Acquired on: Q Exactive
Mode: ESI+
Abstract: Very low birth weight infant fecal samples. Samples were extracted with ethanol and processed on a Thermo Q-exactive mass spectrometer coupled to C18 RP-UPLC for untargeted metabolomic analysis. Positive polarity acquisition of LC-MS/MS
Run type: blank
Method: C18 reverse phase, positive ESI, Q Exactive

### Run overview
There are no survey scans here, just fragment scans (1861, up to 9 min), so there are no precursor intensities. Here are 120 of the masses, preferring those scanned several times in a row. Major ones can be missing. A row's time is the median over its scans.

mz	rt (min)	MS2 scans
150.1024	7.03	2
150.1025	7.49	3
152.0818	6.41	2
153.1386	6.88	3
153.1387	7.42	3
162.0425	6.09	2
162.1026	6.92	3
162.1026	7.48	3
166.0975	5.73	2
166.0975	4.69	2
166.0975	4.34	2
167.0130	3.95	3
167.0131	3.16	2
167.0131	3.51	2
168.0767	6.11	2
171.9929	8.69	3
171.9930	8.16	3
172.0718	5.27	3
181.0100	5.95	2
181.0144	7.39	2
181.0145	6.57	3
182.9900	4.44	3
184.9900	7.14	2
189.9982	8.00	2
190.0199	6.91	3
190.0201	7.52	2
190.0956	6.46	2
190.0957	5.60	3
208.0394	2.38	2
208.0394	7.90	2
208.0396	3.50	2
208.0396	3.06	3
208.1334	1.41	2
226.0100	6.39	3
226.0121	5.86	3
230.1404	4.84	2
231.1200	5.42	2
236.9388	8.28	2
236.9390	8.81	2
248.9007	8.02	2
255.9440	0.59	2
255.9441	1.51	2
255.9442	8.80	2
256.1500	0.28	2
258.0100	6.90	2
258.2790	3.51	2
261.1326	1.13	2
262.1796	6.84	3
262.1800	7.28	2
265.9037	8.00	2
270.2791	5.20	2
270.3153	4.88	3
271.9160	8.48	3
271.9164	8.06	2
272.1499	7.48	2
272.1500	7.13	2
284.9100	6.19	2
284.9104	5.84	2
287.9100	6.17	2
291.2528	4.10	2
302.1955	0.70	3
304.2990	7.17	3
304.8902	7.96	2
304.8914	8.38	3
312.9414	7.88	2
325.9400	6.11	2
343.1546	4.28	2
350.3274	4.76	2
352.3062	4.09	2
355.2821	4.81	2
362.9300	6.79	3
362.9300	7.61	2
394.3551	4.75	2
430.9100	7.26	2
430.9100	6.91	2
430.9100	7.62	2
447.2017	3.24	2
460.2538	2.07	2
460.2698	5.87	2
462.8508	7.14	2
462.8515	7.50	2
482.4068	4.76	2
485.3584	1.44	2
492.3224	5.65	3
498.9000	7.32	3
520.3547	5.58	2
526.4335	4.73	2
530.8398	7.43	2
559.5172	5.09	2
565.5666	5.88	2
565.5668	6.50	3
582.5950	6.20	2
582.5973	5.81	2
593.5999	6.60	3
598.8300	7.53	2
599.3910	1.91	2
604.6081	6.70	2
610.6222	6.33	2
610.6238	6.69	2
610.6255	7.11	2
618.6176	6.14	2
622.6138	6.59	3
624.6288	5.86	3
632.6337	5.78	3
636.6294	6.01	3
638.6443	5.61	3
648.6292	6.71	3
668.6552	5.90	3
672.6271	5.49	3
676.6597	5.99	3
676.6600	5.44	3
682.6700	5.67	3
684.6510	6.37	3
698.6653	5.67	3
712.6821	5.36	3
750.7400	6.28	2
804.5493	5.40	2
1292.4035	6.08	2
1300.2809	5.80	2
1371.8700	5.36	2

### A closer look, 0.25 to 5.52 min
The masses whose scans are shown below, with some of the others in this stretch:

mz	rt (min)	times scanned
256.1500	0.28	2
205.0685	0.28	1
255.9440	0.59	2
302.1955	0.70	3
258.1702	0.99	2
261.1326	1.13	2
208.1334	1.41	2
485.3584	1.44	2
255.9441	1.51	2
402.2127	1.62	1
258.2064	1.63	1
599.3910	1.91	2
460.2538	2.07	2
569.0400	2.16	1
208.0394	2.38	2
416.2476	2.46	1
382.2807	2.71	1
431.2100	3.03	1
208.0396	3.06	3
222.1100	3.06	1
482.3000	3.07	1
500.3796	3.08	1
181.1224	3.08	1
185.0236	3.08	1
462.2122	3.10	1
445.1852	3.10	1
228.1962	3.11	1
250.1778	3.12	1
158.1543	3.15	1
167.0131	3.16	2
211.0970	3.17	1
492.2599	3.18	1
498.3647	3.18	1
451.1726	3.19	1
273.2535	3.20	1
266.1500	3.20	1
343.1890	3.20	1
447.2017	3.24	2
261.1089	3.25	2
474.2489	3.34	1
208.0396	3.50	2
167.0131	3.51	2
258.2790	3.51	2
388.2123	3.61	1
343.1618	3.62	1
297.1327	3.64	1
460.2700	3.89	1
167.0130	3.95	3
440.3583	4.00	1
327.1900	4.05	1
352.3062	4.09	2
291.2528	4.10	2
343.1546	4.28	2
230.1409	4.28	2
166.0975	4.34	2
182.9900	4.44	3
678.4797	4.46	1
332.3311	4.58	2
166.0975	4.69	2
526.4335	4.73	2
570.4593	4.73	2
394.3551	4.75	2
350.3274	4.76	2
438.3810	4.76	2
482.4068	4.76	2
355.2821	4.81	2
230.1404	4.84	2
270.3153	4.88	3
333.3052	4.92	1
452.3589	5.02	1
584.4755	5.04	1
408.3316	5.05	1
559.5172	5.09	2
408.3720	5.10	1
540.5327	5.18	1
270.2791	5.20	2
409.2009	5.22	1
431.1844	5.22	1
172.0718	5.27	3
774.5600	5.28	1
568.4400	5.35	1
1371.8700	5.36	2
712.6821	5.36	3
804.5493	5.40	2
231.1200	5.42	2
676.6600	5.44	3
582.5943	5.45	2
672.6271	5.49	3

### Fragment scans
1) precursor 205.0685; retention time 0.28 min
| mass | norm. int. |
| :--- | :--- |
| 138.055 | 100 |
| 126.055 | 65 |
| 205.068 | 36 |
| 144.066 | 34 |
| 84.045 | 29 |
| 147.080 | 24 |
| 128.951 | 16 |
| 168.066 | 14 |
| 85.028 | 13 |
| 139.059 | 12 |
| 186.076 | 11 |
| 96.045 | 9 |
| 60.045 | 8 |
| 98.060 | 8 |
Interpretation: Best ion formula, uncertain: C6H14NaO6+. Another ion of the same compound would help confirm this. Much of the strong signal is not assigned to this ion.

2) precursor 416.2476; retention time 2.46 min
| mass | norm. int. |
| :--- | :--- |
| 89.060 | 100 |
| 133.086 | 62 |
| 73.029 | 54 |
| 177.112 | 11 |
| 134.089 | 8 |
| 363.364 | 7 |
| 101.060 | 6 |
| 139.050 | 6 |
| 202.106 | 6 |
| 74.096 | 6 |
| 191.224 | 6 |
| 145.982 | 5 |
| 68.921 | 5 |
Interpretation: Ion C17H38NO10+, likely [M+NH4]+ of C17H34O10; structure open. Class: Carboxylic acids and derivatives.
Annotated peaks:
  73.029 = C3H5O2+
  89.060 = C4H9O2+
  101.060 = C5H9O2+
  133.086 = C6H13O3+
  177.112 = C8H17O4+
  202.106 = C9H16NO4+
Candidates for C17H34O10 [M+NH4]+, with the chance of each:
  O=COCCOCCOCCOCCOCCOCCOCCOCCO (in silico): 0.21
  something else: 0.79

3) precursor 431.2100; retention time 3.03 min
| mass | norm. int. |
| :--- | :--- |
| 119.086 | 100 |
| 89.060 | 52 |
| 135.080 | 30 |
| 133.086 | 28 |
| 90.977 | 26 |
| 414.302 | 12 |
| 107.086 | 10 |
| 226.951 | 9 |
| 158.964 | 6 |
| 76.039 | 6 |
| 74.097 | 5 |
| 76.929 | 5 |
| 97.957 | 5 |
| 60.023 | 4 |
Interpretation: By mass alone: 133.086 C6H13O3+, 119.086 C9H11+, 107.086 C8H11+, 89.060 C4H9O2+, 76.039 C2H6NO2+, 74.097 C4H12N+. Commonly read as 133.086 (polyethylene glycol unit), 89.060 (polyethylene glycol unit), though other structures fit.

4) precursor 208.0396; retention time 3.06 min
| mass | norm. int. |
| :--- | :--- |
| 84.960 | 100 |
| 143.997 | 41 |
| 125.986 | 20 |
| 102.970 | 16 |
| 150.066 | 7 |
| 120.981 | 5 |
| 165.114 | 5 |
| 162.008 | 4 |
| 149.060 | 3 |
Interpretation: Probably not a sample metabolite as such: calcium adduct ion, CaC7H10N3O2+.

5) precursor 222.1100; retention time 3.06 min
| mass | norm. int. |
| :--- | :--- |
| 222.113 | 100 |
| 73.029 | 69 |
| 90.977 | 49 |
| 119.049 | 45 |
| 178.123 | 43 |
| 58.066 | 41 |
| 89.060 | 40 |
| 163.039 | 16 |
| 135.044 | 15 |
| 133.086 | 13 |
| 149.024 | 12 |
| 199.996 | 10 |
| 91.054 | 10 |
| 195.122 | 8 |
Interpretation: Ion C12H16NO3+, likely [M+H]+ of C12H15NO3; structure open.
Annotated peaks:
  58.066 = C3H8N+ loss of C9H8O3
  73.029 = C3H5O2+ loss of C9H11NO
  91.054 = C7H7+ loss of C5H9NO3
  119.049 = C8H7O+ loss of C4H9NO2
  135.044 = C8H7O2+ loss of C4H9NO
  149.024 = C8H5O3+ loss of C4H11N
  163.039 = C9H7O3+ loss of C3H9N
  178.123 = C11H16NO+ loss of CO2
  222.113 = precursor

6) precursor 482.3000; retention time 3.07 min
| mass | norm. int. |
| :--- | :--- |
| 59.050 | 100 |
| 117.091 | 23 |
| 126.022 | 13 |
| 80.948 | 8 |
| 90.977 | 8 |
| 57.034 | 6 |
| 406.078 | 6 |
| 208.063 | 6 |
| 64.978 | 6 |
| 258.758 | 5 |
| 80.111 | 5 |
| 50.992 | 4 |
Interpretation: By mass alone: 59.050 C3H7O+, 57.034 C3H5O+.

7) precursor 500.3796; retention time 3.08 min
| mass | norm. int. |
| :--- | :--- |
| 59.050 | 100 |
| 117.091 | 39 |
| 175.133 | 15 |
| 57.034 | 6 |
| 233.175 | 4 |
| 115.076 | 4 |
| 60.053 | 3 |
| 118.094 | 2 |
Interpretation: [M+NH4]+ of C24H50O9, probably PPG (8), CC(O)COC(C)COC(C)COC(C)COC(C)COC(C)COC(C)COC(C)CO.
Annotated peaks:
  57.034 = C3H5O+
  59.050 = C3H7O+
  117.091 = C6H13O2+
  175.133 = C9H19O3+
Candidates for C24H50O9 [M+NH4]+, with the chance of each:
  PPG (8), CC(O)COC(C)COC(C)COC(C)COC(C)COC(C)COC(C)COC(C)CO: 0.72
  CC(O)COC(C)COC(C)COC(C)COCC(C)OCC(C)OCC(C)OCC(C)O: 0.06
  something else: 0.22

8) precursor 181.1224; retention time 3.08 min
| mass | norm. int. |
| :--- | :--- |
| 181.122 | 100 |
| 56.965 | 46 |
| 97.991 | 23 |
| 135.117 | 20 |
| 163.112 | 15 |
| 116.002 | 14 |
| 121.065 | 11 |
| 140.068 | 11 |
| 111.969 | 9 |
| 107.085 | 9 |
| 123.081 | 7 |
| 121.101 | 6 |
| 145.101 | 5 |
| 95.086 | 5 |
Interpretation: Ion formula C11H17O2+; adduct and structure open.

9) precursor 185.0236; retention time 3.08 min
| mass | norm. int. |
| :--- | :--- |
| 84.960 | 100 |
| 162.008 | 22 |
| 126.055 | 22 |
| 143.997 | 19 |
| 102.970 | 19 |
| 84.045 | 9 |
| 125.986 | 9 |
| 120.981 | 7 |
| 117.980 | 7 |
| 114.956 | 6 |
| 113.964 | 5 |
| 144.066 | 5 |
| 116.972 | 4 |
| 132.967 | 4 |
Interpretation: Probably not a sample metabolite as such: calcium adduct ion, CaC5H9N2O3+.

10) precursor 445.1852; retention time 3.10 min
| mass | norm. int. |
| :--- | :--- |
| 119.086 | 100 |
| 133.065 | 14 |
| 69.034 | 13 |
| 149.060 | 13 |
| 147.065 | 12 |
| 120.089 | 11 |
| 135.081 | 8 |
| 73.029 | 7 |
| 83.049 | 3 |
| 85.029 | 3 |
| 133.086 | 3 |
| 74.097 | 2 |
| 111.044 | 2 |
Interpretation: Ion C24H29O8+, likely [M+H]+ of C24H28O8; structure open.
Annotated peaks:
  69.034 = C4H5O+
  73.029 = C3H5O2+
  119.086 = C9H11+
  133.065 = C9H9O+
  135.081 = C9H11O+
  147.065 = C6H11O4+
  149.060 = C9H9O2+

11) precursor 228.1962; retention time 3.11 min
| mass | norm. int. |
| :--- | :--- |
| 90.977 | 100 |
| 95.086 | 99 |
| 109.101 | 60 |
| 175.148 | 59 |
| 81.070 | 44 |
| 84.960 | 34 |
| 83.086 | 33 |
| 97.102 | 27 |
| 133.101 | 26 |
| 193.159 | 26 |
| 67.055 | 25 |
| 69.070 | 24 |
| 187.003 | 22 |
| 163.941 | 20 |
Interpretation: Best ion formula, uncertain: C13H26NO2+.
Annotated peaks:
  67.055 = C5H7+ loss of C8H19NO2
  69.070 = C5H9+ loss of C8H17NO2
  81.070 = C6H9+ loss of C7H17NO2
  83.086 = C6H11+ loss of C7H15NO2
  95.086 = C7H11+ loss of C6H15NO2
  97.102 = C7H13+ loss of C6H13NO2
  109.101 = C8H13+ loss of C5H13NO2
  133.101 = C10H13+
  175.148 = C13H19+ loss of 2 H2O + NH3
  193.159 = C13H21O+ loss of H2O + NH3

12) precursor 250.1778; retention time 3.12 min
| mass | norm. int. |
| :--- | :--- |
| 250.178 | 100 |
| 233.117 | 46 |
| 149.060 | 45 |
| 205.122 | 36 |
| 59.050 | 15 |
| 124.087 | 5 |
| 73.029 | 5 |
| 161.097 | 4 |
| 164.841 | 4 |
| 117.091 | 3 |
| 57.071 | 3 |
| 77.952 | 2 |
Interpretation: Ion formula C13H25NNaO2+; adduct and structure open. Another ion of the same compound would help confirm this. Much of the strong signal is not assigned to this ion.

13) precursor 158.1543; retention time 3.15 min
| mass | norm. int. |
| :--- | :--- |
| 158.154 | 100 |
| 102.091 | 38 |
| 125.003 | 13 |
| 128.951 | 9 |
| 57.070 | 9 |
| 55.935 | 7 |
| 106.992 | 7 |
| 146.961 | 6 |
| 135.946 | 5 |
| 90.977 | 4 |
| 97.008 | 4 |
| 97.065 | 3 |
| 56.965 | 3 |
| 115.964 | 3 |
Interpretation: Ion C9H20NO+, likely [M+H]+ of C9H19NO; structure open.

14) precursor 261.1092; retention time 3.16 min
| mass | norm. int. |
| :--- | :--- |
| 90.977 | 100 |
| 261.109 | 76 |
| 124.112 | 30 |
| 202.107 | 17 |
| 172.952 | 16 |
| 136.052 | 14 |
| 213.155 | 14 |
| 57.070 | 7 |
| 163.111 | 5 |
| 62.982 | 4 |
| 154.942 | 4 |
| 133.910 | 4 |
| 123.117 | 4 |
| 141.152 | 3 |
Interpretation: Reads as inorganic or metal-containing ion.

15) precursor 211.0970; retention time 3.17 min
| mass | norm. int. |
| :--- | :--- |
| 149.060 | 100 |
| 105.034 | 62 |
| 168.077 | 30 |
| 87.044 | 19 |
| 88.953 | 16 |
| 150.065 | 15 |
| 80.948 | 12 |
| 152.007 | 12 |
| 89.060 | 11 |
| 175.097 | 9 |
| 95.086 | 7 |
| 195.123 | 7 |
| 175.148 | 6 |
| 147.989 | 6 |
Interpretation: [M+H]+ of C11H14O4; best candidate, uncertain: 2-(2-Hydroxyethoxy)ethyl benzoate, O=C(OCCOCCO)c1ccccc1. Class: Benzene and substituted derivatives.
Annotated peaks:
  87.044 = C4H7O2+ loss of C7H8O2
  89.060 = C4H9O2+ loss of C7H6O2
  95.086 = C7H11+ loss of C4H4O4
  105.034 = C7H5O+ loss of C4H10O3
  149.060 = C9H9O2+ loss of C2H6O2
Candidates for C11H14O4 [M+H]+, with the chance of each:
  2-(2-Hydroxyethoxy)ethyl benzoate, O=C(OCCOCCO)c1ccccc1: 0.55
  something else: 0.45

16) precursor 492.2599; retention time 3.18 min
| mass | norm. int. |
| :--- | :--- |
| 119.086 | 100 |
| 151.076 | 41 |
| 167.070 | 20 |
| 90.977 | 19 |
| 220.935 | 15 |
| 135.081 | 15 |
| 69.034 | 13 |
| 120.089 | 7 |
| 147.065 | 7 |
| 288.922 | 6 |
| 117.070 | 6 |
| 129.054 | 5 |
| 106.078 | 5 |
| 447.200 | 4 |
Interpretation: By mass alone: 119.086 C9H11+, 117.070 C9H9+, 69.034 C4H5O+. Formula candidates: C26H38NO8+, score 0.33.

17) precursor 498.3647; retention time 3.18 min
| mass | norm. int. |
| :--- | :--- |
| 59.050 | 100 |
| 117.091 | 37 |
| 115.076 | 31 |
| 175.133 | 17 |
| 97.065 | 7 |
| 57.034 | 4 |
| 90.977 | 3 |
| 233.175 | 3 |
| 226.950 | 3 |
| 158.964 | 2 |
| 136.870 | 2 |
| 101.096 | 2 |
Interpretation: Ion C24H52NO9+, likely [M+NH4]+ of C24H48O9; structure open.
Annotated peaks:
  59.050 = C3H7O+
  97.065 = C6H9O+
  115.076 = C6H11O2+
  117.091 = C6H13O2+
  175.133 = C9H19O3+

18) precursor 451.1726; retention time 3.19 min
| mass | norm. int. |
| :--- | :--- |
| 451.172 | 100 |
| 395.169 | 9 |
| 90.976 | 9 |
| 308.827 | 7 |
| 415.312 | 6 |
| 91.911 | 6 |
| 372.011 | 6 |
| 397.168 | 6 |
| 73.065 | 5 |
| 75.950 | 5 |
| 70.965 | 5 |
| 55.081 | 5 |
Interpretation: Best ion formula, uncertain: C24H28NaO7+. Another ion of the same compound would help confirm this.

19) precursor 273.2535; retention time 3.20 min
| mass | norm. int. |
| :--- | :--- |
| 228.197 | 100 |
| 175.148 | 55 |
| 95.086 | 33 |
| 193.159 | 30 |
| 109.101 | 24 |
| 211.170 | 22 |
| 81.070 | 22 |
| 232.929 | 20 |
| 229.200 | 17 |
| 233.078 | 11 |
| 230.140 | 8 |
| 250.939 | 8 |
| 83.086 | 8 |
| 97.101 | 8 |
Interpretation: Losses from the precursor: C2H7N to 228.197. By mass alone: 109.101 C8H13+, 97.101 C7H13+, 95.086 C7H11+, 83.086 C6H11+.

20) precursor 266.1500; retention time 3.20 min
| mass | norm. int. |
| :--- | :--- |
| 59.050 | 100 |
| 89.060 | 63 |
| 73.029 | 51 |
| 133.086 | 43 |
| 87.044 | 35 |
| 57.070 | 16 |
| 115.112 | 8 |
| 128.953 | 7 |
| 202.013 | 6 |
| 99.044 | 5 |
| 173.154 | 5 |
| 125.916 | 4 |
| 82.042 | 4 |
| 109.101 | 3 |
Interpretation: By mass alone: 89.060 C4H9O2+, 87.044 C4H7O2+, 73.029 C3H5O2+, 59.050 C3H7O+, 57.070 C4H9+. Commonly read as 89.060 (polyethylene glycol unit), though other structures fit.

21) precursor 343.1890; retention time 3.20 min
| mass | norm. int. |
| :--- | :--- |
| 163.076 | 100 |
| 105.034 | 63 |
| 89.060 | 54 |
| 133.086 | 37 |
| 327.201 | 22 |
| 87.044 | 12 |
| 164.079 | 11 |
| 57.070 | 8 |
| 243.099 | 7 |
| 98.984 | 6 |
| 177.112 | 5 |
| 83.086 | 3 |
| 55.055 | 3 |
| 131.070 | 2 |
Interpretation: By mass alone: 89.060 C4H9O2+, 87.044 C4H7O2+, 57.070 C4H9+. Commonly read as 89.060 (polyethylene glycol unit), though other structures fit.

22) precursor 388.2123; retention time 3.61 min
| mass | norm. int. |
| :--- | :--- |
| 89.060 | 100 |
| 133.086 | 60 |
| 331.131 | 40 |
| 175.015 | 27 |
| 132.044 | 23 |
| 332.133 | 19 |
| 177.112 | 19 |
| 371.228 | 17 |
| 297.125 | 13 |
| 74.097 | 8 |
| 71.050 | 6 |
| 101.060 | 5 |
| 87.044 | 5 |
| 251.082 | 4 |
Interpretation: By mass alone: 89.060 C4H9O2+, 74.097 C4H12N+, 71.050 C4H7O+. Commonly read as 89.060 (polyethylene glycol unit), though other structures fit.

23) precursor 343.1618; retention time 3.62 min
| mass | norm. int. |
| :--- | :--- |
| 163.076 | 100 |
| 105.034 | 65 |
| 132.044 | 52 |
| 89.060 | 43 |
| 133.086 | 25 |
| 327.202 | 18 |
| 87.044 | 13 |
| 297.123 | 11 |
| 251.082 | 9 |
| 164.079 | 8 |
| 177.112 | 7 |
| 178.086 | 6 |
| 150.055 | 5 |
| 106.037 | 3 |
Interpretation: Best ion formula, uncertain: C13H27O10+. Possibly formed in the source.
Annotated peaks:
  87.044 = C4H7O2+
  89.060 = C4H9O2+
  105.034 = C7H5O+
  133.086 = C6H13O3+
  163.076 = C10H11O2+
  177.112 = C8H17O4+ loss of C5H10O6

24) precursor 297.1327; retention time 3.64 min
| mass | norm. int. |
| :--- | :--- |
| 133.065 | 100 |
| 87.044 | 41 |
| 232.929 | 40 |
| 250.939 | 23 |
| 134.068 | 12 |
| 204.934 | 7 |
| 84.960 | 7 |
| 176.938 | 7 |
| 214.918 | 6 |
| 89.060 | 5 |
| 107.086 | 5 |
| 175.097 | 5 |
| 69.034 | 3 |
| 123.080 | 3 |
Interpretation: Ion C15H21O6+, likely [M+H]+ of C15H20O6; structure open. A better scan would help confirm this.
Annotated peaks:
  87.044 = C4H7O2+
  89.060 = C4H9O2+
  107.086 = C8H11+ loss of C7H10O6
  133.065 = C9H9O+ loss of C6H12O5
  175.097 = C8H15O4+ loss of C7H6O2

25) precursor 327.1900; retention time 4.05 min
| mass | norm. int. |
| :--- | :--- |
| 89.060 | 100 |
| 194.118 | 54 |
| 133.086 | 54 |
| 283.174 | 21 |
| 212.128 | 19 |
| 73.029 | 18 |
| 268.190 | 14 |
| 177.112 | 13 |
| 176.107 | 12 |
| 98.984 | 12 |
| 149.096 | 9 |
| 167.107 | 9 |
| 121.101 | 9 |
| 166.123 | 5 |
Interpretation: By mass alone: 121.101 C9H13+, 89.060 C4H9O2+, 73.029 C3H5O2+. Commonly read as 89.060 (polyethylene glycol unit), though other structures fit. Formula candidates: C16H27N2O5+, score 0.09.

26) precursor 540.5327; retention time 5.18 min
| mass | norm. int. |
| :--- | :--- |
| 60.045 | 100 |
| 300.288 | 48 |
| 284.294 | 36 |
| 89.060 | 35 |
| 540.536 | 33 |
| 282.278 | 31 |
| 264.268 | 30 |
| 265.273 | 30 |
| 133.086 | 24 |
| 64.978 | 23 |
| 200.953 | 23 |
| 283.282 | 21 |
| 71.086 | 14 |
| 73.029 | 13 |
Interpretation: By mass alone: 89.060 C4H9O2+, 73.029 C3H5O2+, 71.086 C5H11+, 60.045 C2H6NO+. Commonly read as 89.060 (polyethylene glycol unit), though other structures fit.

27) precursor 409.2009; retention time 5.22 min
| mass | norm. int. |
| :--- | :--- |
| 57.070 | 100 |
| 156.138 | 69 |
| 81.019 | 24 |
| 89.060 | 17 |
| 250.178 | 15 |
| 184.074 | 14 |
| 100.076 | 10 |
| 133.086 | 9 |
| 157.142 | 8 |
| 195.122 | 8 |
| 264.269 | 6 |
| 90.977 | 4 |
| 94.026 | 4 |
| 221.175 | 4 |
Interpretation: [M+H]+ of C18H36N2O2S3; best candidate, uncertain: S-(dibutylcarbamoyldisulfanyl) N,N-dibutylcarbamothioate, CCCCN(CCCC)C(=O)SSSC(=O)N(CCCC)CCCC. A better scan would help confirm this.
Annotated peaks:
  57.070 = C4H9+
  100.076 = C5H10NO+
  156.138 = C9H18NO+
Candidates for C18H36N2O2S3 [M+H]+, with the chance of each:
  S-(dibutylcarbamoyldisulfanyl) N,N-dibutylcarbamothioate, CCCCN(CCCC)C(=O)SSSC(=O)N(CCCC)CCCC: 0.60
  something else: 0.40

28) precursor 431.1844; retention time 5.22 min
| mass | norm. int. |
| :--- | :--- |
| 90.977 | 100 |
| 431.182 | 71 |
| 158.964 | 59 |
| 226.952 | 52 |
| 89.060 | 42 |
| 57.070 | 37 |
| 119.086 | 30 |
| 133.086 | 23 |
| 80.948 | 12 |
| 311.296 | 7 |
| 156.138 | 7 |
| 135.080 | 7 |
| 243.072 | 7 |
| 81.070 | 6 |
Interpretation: Elutes with scan 27, and the two masses fit one molecule, C18H36N2O2S3, as [M+H]+ there and [M+Na]+ here. So this ion is probably C18H36N2NaO2S3+.

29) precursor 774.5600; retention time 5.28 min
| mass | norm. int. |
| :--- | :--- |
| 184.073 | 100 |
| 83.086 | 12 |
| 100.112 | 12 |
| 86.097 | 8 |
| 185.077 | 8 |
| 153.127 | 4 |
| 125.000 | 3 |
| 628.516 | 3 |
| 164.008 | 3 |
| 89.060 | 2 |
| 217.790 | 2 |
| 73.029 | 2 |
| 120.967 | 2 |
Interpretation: Ion C42H81NO9P+, likely [M+H]+ of C42H80NO9P; structure open.
Annotated peaks:
  83.086 = C6H11+
  86.097 = C5H12N+
  100.112 = C6H14N+
  184.073 = C5H15NO4P+

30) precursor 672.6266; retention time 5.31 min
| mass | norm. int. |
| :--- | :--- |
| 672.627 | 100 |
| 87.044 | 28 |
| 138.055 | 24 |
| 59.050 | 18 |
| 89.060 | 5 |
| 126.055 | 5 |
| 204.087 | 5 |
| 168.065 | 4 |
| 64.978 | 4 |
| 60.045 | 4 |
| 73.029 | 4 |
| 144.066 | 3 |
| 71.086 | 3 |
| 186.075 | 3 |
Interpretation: Tentatively the lipid Cer 42:1;O2 (C42H83NO3, [M+Na]+). Another ion of the same compound would help confirm this.
Annotated peaks:
  59.050 = C3H7O+
  60.045 = C2H6NO+
  71.086 = C5H11+
  73.029 = C3H5O2+
  87.044 = C4H7O2+
  126.055 = C6H8NO2+
  144.066 = C6H10NO3+
  672.627 = precursor

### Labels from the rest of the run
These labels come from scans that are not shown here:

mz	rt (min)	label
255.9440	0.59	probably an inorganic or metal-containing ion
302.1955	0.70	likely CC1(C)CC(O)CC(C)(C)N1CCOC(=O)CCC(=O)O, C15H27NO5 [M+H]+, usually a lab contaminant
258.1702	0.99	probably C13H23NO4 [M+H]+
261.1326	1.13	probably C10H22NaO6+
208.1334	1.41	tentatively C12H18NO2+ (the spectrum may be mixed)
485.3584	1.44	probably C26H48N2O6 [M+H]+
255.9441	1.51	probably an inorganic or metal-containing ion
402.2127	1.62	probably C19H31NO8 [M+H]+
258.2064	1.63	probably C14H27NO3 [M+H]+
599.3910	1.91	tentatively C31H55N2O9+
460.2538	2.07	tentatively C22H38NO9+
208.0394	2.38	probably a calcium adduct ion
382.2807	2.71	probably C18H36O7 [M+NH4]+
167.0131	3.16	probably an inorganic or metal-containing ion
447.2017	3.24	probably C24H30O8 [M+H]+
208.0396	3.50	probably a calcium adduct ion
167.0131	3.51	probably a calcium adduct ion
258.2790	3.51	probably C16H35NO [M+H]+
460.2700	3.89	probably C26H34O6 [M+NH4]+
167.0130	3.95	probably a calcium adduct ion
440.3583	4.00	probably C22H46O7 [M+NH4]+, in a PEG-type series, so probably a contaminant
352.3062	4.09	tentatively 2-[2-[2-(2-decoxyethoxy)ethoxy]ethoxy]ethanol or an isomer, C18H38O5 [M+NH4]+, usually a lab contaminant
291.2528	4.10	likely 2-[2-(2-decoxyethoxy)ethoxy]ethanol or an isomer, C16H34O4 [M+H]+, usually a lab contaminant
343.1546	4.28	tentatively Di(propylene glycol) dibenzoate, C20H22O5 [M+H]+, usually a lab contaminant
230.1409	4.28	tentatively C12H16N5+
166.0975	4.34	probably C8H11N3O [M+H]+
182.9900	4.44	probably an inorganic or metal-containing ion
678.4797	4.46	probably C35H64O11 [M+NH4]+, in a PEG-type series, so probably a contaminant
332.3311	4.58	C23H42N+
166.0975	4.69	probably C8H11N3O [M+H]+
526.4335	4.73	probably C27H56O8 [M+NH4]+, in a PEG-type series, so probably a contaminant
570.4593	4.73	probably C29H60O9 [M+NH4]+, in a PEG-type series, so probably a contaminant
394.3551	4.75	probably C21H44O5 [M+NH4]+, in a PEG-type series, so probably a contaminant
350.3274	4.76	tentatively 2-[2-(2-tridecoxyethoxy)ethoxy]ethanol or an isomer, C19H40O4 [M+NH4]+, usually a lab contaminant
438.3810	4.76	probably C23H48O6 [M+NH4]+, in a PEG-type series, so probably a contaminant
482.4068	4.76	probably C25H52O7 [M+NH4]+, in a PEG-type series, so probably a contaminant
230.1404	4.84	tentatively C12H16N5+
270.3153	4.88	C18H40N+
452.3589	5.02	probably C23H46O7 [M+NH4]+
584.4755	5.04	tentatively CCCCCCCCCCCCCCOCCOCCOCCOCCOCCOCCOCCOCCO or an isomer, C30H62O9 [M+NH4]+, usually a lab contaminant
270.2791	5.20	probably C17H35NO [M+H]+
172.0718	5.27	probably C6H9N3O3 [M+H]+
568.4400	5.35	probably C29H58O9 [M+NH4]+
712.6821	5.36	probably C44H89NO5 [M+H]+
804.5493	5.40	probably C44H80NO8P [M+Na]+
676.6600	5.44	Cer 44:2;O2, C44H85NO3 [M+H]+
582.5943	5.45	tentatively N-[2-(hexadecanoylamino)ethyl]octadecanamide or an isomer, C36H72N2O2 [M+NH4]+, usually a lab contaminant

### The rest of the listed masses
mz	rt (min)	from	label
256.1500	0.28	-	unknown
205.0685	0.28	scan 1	tentatively C6H14NaO6+ (the spectrum may be mixed)
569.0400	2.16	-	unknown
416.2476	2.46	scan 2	probably C17H34O10 [M+NH4]+
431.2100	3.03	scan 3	unknown
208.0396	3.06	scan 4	probably a calcium adduct ion
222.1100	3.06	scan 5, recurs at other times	probably C12H15NO3 [M+H]+ (perhaps background, or a peak's tail)
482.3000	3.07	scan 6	unknown
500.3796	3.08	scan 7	likely PPG (8), C24H50O9 [M+NH4]+, usually a lab contaminant
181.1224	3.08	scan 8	probably C11H17O2+
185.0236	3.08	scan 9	probably a calcium adduct ion
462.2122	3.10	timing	probably [M+NH4]+ of the molecule that gives 445.1852 (C24H28O8)
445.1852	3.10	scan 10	probably C24H28O8 [M+H]+
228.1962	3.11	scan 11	tentatively C13H26NO2+
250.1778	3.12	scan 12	probably C13H25NNaO2+ (the spectrum may be mixed)
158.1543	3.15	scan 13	probably C9H19NO [M+H]+
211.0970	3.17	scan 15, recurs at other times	tentatively 2-(2-Hydroxyethoxy)ethyl benzoate, C11H14O4 [M+H]+, usually a lab contaminant (perhaps background, or a peak's tail)
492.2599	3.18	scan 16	unknown
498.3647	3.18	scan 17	probably C24H48O9 [M+NH4]+
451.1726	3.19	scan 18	tentatively C24H28NaO7+
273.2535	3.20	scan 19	unknown
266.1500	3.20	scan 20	unknown
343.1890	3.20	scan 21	unknown
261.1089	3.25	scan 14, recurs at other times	probably an inorganic or metal-containing ion (perhaps background, or a peak's tail)
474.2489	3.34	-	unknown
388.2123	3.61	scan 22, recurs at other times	unknown (perhaps background, or a peak's tail)
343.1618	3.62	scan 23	tentatively C13H27O10+
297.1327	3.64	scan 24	probably C15H20O6 [M+H]+
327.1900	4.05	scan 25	unknown
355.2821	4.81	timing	probably [M+Na]+ of the molecule that gives 350.3274 (tentatively 2-[2-(2-tridecoxyethoxy)ethoxy]ethanol or an isomer), usually a lab contaminant
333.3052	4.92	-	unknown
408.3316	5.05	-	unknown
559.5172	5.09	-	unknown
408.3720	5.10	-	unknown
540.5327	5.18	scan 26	unknown
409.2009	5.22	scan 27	tentatively S-(dibutylcarbamoyldisulfanyl) N,N-dibutylcarbamothioate, C18H36N2O2S3 [M+H]+, usually a lab contaminant
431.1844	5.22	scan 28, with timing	probably [M+Na]+ of the molecule that gives 409.2009 (C18H36N2O2S3), usually a lab contaminant
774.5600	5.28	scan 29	probably C42H80NO9P [M+H]+
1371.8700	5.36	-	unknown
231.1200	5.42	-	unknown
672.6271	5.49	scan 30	tentatively Cer 42:1;O2, C42H83NO3 [M+Na]+

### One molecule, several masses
- At 3.10 min, 2 masses probably come from one molecule, C24H28O8: 445.1852 [M+H]+ and 462.2122 [M+NH4]+.
- At 4.76 min, 2 masses probably come from one molecule, tentatively 2-[2-(2-tridecoxyethoxy)ethoxy]ethanol or an isomer (C19H40O4), usually a lab contaminant: 350.3274 [M+NH4]+ and 355.2821 [M+Na]+.
- At 5.22 min, 2 masses probably come from one molecule, tentatively S-(dibutylcarbamoyldisulfanyl) N,N-dibutylcarbamothioate (C18H36N2O2S3), usually a lab contaminant: 409.2009 [M+H]+ and 431.1844 [M+Na]+.